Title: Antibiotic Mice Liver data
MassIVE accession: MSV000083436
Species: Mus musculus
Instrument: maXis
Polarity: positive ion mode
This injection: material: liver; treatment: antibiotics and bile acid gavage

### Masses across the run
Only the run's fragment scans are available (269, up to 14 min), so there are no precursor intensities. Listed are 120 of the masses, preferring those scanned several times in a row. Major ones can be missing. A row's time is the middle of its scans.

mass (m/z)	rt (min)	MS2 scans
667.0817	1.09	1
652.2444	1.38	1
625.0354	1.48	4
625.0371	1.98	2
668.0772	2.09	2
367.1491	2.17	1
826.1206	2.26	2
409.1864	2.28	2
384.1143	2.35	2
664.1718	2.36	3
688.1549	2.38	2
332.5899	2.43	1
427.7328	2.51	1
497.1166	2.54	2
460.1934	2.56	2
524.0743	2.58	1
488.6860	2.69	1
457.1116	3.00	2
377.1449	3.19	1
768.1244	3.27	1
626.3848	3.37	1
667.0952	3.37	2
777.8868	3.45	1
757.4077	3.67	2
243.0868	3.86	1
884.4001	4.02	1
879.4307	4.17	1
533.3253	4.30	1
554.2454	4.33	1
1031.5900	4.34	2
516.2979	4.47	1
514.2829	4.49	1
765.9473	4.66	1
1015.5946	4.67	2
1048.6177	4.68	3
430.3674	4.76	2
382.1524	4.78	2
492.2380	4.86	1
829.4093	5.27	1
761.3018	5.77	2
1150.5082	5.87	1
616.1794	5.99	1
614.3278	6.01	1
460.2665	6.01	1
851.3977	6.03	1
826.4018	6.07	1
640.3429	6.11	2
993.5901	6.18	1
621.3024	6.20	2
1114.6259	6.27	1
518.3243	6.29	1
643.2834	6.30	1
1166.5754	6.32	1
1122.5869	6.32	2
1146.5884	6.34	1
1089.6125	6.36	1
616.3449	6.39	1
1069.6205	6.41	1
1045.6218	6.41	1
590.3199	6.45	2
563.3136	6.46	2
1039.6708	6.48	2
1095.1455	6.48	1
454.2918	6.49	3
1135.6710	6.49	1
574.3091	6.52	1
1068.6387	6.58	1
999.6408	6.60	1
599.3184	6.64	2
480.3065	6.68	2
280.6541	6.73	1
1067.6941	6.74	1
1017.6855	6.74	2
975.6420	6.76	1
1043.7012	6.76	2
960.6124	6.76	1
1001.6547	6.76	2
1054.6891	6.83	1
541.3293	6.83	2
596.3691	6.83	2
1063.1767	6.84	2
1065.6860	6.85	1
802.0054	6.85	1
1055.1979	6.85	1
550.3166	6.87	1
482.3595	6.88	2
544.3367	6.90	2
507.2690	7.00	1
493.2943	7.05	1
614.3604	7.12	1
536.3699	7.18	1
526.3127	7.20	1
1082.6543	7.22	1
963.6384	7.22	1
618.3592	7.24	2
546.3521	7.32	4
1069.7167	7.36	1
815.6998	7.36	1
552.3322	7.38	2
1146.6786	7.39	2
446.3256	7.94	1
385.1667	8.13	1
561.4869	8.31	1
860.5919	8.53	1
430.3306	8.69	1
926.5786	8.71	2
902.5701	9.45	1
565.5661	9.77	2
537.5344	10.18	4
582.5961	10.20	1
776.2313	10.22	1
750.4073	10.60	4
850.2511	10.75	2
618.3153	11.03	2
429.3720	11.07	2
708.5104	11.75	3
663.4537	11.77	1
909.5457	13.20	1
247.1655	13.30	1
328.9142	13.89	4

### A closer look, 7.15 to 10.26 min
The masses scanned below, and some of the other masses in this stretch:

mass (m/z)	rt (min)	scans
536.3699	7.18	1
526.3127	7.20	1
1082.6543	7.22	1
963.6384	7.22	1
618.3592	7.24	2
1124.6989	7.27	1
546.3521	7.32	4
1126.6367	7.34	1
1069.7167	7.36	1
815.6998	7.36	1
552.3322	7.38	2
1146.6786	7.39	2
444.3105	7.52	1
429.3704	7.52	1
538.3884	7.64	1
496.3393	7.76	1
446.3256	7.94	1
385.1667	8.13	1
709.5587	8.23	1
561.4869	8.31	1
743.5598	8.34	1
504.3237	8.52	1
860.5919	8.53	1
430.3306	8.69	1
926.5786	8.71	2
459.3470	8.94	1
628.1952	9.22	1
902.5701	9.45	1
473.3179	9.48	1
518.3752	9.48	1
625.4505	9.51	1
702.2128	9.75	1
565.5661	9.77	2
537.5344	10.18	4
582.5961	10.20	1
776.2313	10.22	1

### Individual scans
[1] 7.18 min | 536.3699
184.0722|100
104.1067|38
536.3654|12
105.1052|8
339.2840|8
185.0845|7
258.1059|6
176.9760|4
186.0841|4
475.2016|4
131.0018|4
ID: LPC 19:1, C27H54NO7P, [M+H]+; lysophosphatidylcholine by its class-specific fragments. Double-bond position and branching are not determined.
Annotated peaks:
  536.3654 C27H55NO7P+ precursor
  184.0722 C5H15NO4P+
  104.1067 C5H14NO+

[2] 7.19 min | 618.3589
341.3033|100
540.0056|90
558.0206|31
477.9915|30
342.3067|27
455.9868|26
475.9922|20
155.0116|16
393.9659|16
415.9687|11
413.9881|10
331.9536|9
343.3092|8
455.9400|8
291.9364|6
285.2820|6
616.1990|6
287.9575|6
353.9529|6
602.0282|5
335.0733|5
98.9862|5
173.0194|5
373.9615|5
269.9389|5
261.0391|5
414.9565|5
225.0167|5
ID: Likely the lipid LPI 18:0 (C27H53O12P, [M+NH4]+). Some main peaks are unassigned, so the spectrum may be mixed.

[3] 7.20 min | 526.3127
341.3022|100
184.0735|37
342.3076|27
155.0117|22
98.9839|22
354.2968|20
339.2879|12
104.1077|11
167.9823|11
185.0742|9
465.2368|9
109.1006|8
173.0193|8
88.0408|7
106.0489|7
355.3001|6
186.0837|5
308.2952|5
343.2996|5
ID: A weak lead: LPS 18:0, C24H48NO9P, [M+H]+.
Annotated peaks:
  341.3022 C21H41O3+
  339.2879 C21H39O3+
  308.2952 C20H38NO+
  184.0735 C5H15NO4P+
  109.1006 C8H13+
  106.0489 C3H8NO3+
  104.1077 C5H14NO+
  98.9839 H4O4P+

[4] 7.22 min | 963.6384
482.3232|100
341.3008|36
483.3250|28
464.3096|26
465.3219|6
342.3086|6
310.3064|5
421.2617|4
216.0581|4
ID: Composition C46H97N2O14P2+; not identified further. Class: Glycerophospholipids.

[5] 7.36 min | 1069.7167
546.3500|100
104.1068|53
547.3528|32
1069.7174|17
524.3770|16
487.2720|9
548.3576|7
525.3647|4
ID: Composition C52H108N2NaO14P2+; not identified further. Some main peaks are unassigned, so the spectrum may be mixed.

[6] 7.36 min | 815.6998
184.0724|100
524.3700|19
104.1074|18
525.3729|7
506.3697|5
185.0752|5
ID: sphingomyelin; SM 42:1;O2; C47H95N2O6P; [M+H]+.
Annotated peaks:
  184.0724 C5H15NO4P+
  104.1074 C5H14NO+

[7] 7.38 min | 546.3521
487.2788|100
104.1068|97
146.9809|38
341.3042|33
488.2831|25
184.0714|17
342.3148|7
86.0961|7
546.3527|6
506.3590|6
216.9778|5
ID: Tentative: LPC 18:0 (C26H54NO7P, [M+Na]+). The spectrum gives chain length, not branching or attachment site. Belongs to lysophosphatidylcholine.
Annotated peaks:
  546.3527 C26H54NNaO7P+ precursor
  487.2788 C23H45NaO7P+
  341.3042 C21H41O3+
  146.9809 C2H5NaO4P+
  104.1068 C5H14NO+

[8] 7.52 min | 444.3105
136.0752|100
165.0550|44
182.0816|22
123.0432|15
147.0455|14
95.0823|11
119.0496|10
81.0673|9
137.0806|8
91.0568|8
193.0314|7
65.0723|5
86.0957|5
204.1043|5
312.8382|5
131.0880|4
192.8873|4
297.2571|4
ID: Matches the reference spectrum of FA 18:2 amide of tyrosine: C27H41NO4, ion [M+H]+. Double-bond position and branching are not determined. Compound class: N-acyl amide.
Annotated peaks:
  182.0816 C9H12NO3+
  165.0550 C9H9O3+
  136.0752 C8H10NO+
  123.0432 C7H7O2+
  119.0496 C8H7O+

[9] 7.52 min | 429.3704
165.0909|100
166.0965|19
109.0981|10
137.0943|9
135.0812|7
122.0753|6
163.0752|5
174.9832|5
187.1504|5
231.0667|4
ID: Low-mass fragments fit 135.0812 C9H11O+. Tentative formulas, best first: C29H49O2+, score 0.37.

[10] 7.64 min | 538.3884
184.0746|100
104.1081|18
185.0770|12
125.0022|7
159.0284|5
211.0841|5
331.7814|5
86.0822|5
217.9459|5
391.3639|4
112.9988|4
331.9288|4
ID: Fragments are those of a lysophosphatidylcholine. Mass fits LPC 19:0, C27H56NO7P, as [M+H]+.
Annotated peaks:
  112.9988 CH6O4P+

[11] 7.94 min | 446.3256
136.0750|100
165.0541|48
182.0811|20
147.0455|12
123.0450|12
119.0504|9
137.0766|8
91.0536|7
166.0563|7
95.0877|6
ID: Lipid FA 18:1 amide of tyrosine (C27H43NO4, [M+H]+), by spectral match.
Annotated peaks:
  182.0811 C9H12NO3+
  165.0541 C9H9O3+
  136.0750 C8H10NO+
  91.0536 C7H7+

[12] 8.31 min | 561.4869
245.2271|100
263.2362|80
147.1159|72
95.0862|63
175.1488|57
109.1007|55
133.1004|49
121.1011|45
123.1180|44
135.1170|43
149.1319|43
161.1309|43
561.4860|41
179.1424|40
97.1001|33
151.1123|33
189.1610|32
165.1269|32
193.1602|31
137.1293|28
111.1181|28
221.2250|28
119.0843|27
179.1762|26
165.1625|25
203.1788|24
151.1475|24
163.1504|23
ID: Composition C36H65O4+; not identified further. Class: Fatty Acyls.
Annotated peaks:
  561.4860 C36H65O4+ precursor
  263.2362 C18H31O+
  245.2271 C18H29+
  221.2250 C16H29+
  203.1788 C15H23+
  179.1424 C12H19O+
  175.1488 C13H19+
  165.1625 C12H21+
  165.1269 C11H17O+
  151.1475 C11H19+
  151.1123 C10H15O+
  149.1319 C11H17+
  147.1159 C11H15+
  135.1170 C10H15+
  133.1004 C10H13+
  121.1011 C9H13+
  119.0843 C9H11+
  109.1007 C8H13+
  97.1001 C7H13+
  95.0862 C7H11+

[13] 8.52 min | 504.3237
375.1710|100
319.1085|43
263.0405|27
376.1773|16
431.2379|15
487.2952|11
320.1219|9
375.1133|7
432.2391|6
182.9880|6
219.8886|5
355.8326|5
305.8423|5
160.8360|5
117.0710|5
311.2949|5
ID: Tentatively CC(C)(C)c1cc2c(c(C(C)(C)C)c1)OP(=O)(O)Oc1c(cc(C(C)(C)C)cc1C(C)(C)C)C2 (C29H43O4P, [M+NH4]+).
Annotated peaks:
  487.2952 C29H44O4P+
  375.1710 C21H28O4P+
  319.1085 C17H20O4P+
Candidates for C29H43O4P [M+NH4]+, with the chance of each:
  CC(C)(C)c1cc2c(c(C(C)(C)C)c1)OP(=O)(O)Oc1c(cc(C(C)(C)C)cc1C(C)(C)C)C2 (60%)
  other (40%)

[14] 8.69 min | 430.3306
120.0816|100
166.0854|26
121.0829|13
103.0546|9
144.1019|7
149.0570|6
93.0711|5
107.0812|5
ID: Composition C27H44NO3+; not identified further. A better scan would help confirm this.

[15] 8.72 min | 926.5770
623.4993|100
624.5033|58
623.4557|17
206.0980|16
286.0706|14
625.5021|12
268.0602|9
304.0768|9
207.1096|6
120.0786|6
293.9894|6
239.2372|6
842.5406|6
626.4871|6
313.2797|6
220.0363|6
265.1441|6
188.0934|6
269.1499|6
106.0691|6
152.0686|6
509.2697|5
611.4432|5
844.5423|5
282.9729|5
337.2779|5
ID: Ion formula probably C49H85NO13P+. Class: Glycerophospholipids.
Annotated peaks:
  844.5423 C48H79NO9P+
  626.4871 C36H69NO5P+
  624.5033 C33H70NO9+
  623.4557 C40H64O3P+
  611.4432 C35H64O6P+
  286.0706 C15H12NO5+
  269.1499 C11H26O5P+
  268.0602 C15H10NO4+
  265.1441 C15H21O4+
  239.2372 C16H31O+
  220.0363 C7H11NO5P+
Candidates for C49H84NO13P [M+H]+, with the chance of each:
  CCC=CCC=CCC=CCC=CCC=CCC=CCCC(=O)OC(COC(=O)CCCCCCCCCCCCCCC)COP(=O)(O)OCCNCC1(O)OCC(O)C(O)C1O (15%)
  CCCCCC=CCC=CCC=CCC=CCCCC(=O)OC(COC(=O)CCCCCCCC=CCC=CCCCCC)COP(=O)(O)OCCNCC1(O)OCC(O)C(O)C1O (5%)
  other (80%)

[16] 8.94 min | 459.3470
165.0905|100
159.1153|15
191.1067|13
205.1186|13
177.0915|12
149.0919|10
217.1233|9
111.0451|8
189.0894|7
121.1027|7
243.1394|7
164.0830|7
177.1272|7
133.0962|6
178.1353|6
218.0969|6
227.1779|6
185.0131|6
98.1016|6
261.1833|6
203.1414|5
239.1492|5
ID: Ion formula probably C29H47O4+. Class: Prenol lipids.
Annotated peaks:
  261.1833 C17H25O2+
  227.1779 C17H23+
  203.1414 C14H19O+
  191.1067 C12H15O2+
  189.0894 C12H13O2+
  177.1272 C12H17O+
  177.0915 C11H13O2+
  165.0905 C10H13O2+

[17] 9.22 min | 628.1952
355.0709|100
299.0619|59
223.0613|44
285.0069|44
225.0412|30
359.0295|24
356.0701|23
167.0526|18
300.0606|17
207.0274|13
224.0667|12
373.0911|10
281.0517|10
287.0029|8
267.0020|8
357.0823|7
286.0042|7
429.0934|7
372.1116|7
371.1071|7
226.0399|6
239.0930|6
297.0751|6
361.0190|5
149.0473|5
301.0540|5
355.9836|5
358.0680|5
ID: Likely siloxane background ion.

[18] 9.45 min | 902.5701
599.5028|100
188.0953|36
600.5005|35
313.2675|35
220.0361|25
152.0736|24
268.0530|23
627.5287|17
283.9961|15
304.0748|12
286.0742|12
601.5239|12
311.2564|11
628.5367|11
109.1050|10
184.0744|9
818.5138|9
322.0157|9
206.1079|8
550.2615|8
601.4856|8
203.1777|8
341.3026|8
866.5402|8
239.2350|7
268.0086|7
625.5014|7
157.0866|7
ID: Tentatively CCCCCC=CCC=CCC=CCC=CCCCC(=O)OC(COC(=O)CCCCCCCCCCCCCCC)COP(=O)(O)OCCNCC1(O)OCC(O)C(O)C1O or a related isomer (C47H84NO13P, [M+H]+). Class: Glycerophospholipids. A better scan would help confirm this.
Annotated peaks:
  818.5138 C42H77NO12P+
  625.5014 C37H69O7+
  599.5028 C39H67O4+
  550.2615 C21H45NO13P+
  341.3026 C21H41O3+
  322.0157 C6H13NO12P+
  311.2564 C19H35O3+
  286.0742 C16H15O3P+•
  283.9961 C10H7NO7P+
  268.0086 C10H6NO8+
  239.2350 C16H31O+
  220.0361 C7H11NO5P+
  203.1777 C15H23+
  157.0866 C8H13O3+

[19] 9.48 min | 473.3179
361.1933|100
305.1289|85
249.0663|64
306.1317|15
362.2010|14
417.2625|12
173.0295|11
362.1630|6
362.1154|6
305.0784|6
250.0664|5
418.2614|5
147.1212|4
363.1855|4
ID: Likely formula C29H45O3P ([M+H]+, ion C29H46O3P+).
Annotated peaks:
  362.2010 C21H31O3P+•
  361.1933 C21H30O3P+
  305.1289 C17H22O3P+
  249.0663 C13H14O3P+
Candidates for C29H45O3P [M+H]+, with the chance of each:
  CC(C)(C)c1ccc(OP(C)(=O)Oc2ccc(C(C)(C)C)cc2C(C)(C)C)c(C(C)(C)C)c1 (25%)
  bis(2,4-ditert-butylphenyl) methyl phosphite, COP(Oc1ccc(C(C)(C)C)cc1C(C)(C)C)Oc1ccc(C(C)(C)C)cc1C(C)(C)C (14%)
  Cc1cc(C(C)(C)C)c(OP(O)Oc2ccc(C(C)(C)C)cc2C(C)(C)C)c(C(C)(C)C)c1 (11%)
  other (50%)

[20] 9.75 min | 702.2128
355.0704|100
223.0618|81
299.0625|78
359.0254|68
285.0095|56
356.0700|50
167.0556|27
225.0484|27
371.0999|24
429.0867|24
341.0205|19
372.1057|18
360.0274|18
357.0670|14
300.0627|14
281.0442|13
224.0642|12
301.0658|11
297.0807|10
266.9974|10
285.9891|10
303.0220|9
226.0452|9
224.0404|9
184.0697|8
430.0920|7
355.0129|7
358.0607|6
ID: Likely siloxane background ion.

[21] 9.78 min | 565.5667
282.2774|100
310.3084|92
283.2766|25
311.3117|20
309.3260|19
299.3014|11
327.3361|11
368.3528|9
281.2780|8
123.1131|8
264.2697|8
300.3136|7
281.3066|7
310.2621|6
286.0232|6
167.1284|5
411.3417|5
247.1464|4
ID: [M+H]+ of C36H72N2O2; probably N-[2-(hexadecanoylamino)ethyl]octadecanamide, CCCCCCCCCCCCCCCCCC(=O)NCCNC(=O)CCCCCCCCCCCCCCC or a near isomer.
Annotated peaks:
  368.3528 C23H46NO2+
  327.3361 C20H43N2O+
  310.3084 C20H40NO+
  309.3260 C20H41N2+
  282.2774 C18H36NO+

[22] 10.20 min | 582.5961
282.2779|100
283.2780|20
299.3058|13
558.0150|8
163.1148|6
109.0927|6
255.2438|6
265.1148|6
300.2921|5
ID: Ion formula probably C36H76N3O2+. A better scan would help confirm this.
Annotated peaks:
  299.3058 C18H39N2O+
  282.2779 C18H36NO+
  255.2438 C15H31N2O+
Candidates for C36H72N2O2 [M+NH4]+, with the chance of each:
  N-[2-(hexadecanoylamino)ethyl]octadecanamide, CCCCCCCCCCCCCCCCCC(=O)NCCNC(=O)CCCCCCCCCCCCCCC (38%)
  other (62%)

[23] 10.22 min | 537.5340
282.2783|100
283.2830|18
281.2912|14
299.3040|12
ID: Tentative formulas, best first: C34H69N2O2+, score 0.28.

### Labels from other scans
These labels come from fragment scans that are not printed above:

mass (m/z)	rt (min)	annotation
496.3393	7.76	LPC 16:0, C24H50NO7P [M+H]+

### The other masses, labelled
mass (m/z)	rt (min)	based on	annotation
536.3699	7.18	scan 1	LPC 19:1, C27H54NO7P [M+H]+
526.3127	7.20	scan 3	tentatively LPS 18:0, C24H48NO9P [M+H]+
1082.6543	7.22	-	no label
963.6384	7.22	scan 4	C46H97N2O14P2+
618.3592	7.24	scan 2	likely LPI 18:0, C27H53O12P [M+NH4]+ (the spectrum may be mixed)
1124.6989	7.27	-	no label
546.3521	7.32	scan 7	tentatively LPC 18:0 or an isomer, C26H54NO7P [M+Na]+
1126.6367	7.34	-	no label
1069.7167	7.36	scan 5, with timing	probably [2M+Na]+ of the molecule that gives 546.3521 (tentatively LPC 18:0 or an isomer)
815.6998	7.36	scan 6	SM 42:1;O2, C47H95N2O6P [M+H]+
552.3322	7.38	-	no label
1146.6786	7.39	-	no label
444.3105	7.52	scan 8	putatively FA 18:2 amide of tyrosine, C27H41NO4 [M+H]+
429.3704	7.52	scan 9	no label
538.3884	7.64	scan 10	LPC 19:0, C27H56NO7P [M+H]+
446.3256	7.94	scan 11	putatively FA 18:1 amide of tyrosine, C27H43NO4 [M+H]+
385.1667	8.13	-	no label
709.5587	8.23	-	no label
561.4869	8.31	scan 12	C36H65O4+
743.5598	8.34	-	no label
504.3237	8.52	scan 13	tentatively CC(C)(C)c1cc2c(c(C(C)(C)C)c1)OP(=O)(O)Oc1c(cc(C(C)(C)C)cc1C(C)(C)C)C2, C29H43O4P [M+NH4]+, usually a lab contaminant
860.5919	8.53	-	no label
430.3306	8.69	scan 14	probably C27H44NO3+
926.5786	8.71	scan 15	tentatively C49H85NO13P+
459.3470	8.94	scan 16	tentatively C29H47O4+
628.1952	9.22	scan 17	probably a siloxane background ion
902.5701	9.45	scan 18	tentatively CCCCCC=CCC=CCC=CCC=CCCCC(=O)OC(COC(=O)CCCCCCCCCCCCCCC)COP(=O)(O)OCCNCC1(O)OCC(O)C(O)C1O or an isomer, C47H84NO13P [M+H]+
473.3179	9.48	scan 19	probably C29H45O3P [M+H]+
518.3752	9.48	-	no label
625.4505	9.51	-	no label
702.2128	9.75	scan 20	probably a siloxane background ion
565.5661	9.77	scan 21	likely N-[2-(hexadecanoylamino)ethyl]octadecanamide or an isomer, C36H72N2O2 [M+H]+, usually a lab contaminant
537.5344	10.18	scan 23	no label
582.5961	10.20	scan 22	tentatively C36H76N3O2+
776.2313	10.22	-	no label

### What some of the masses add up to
- At 7.32 min, 2 masses probably come from one molecule, tentatively LPC 18:0 or an isomer (C26H54NO7P): 546.3521 [M+Na]+ and 1069.7167 [2M+Na]+.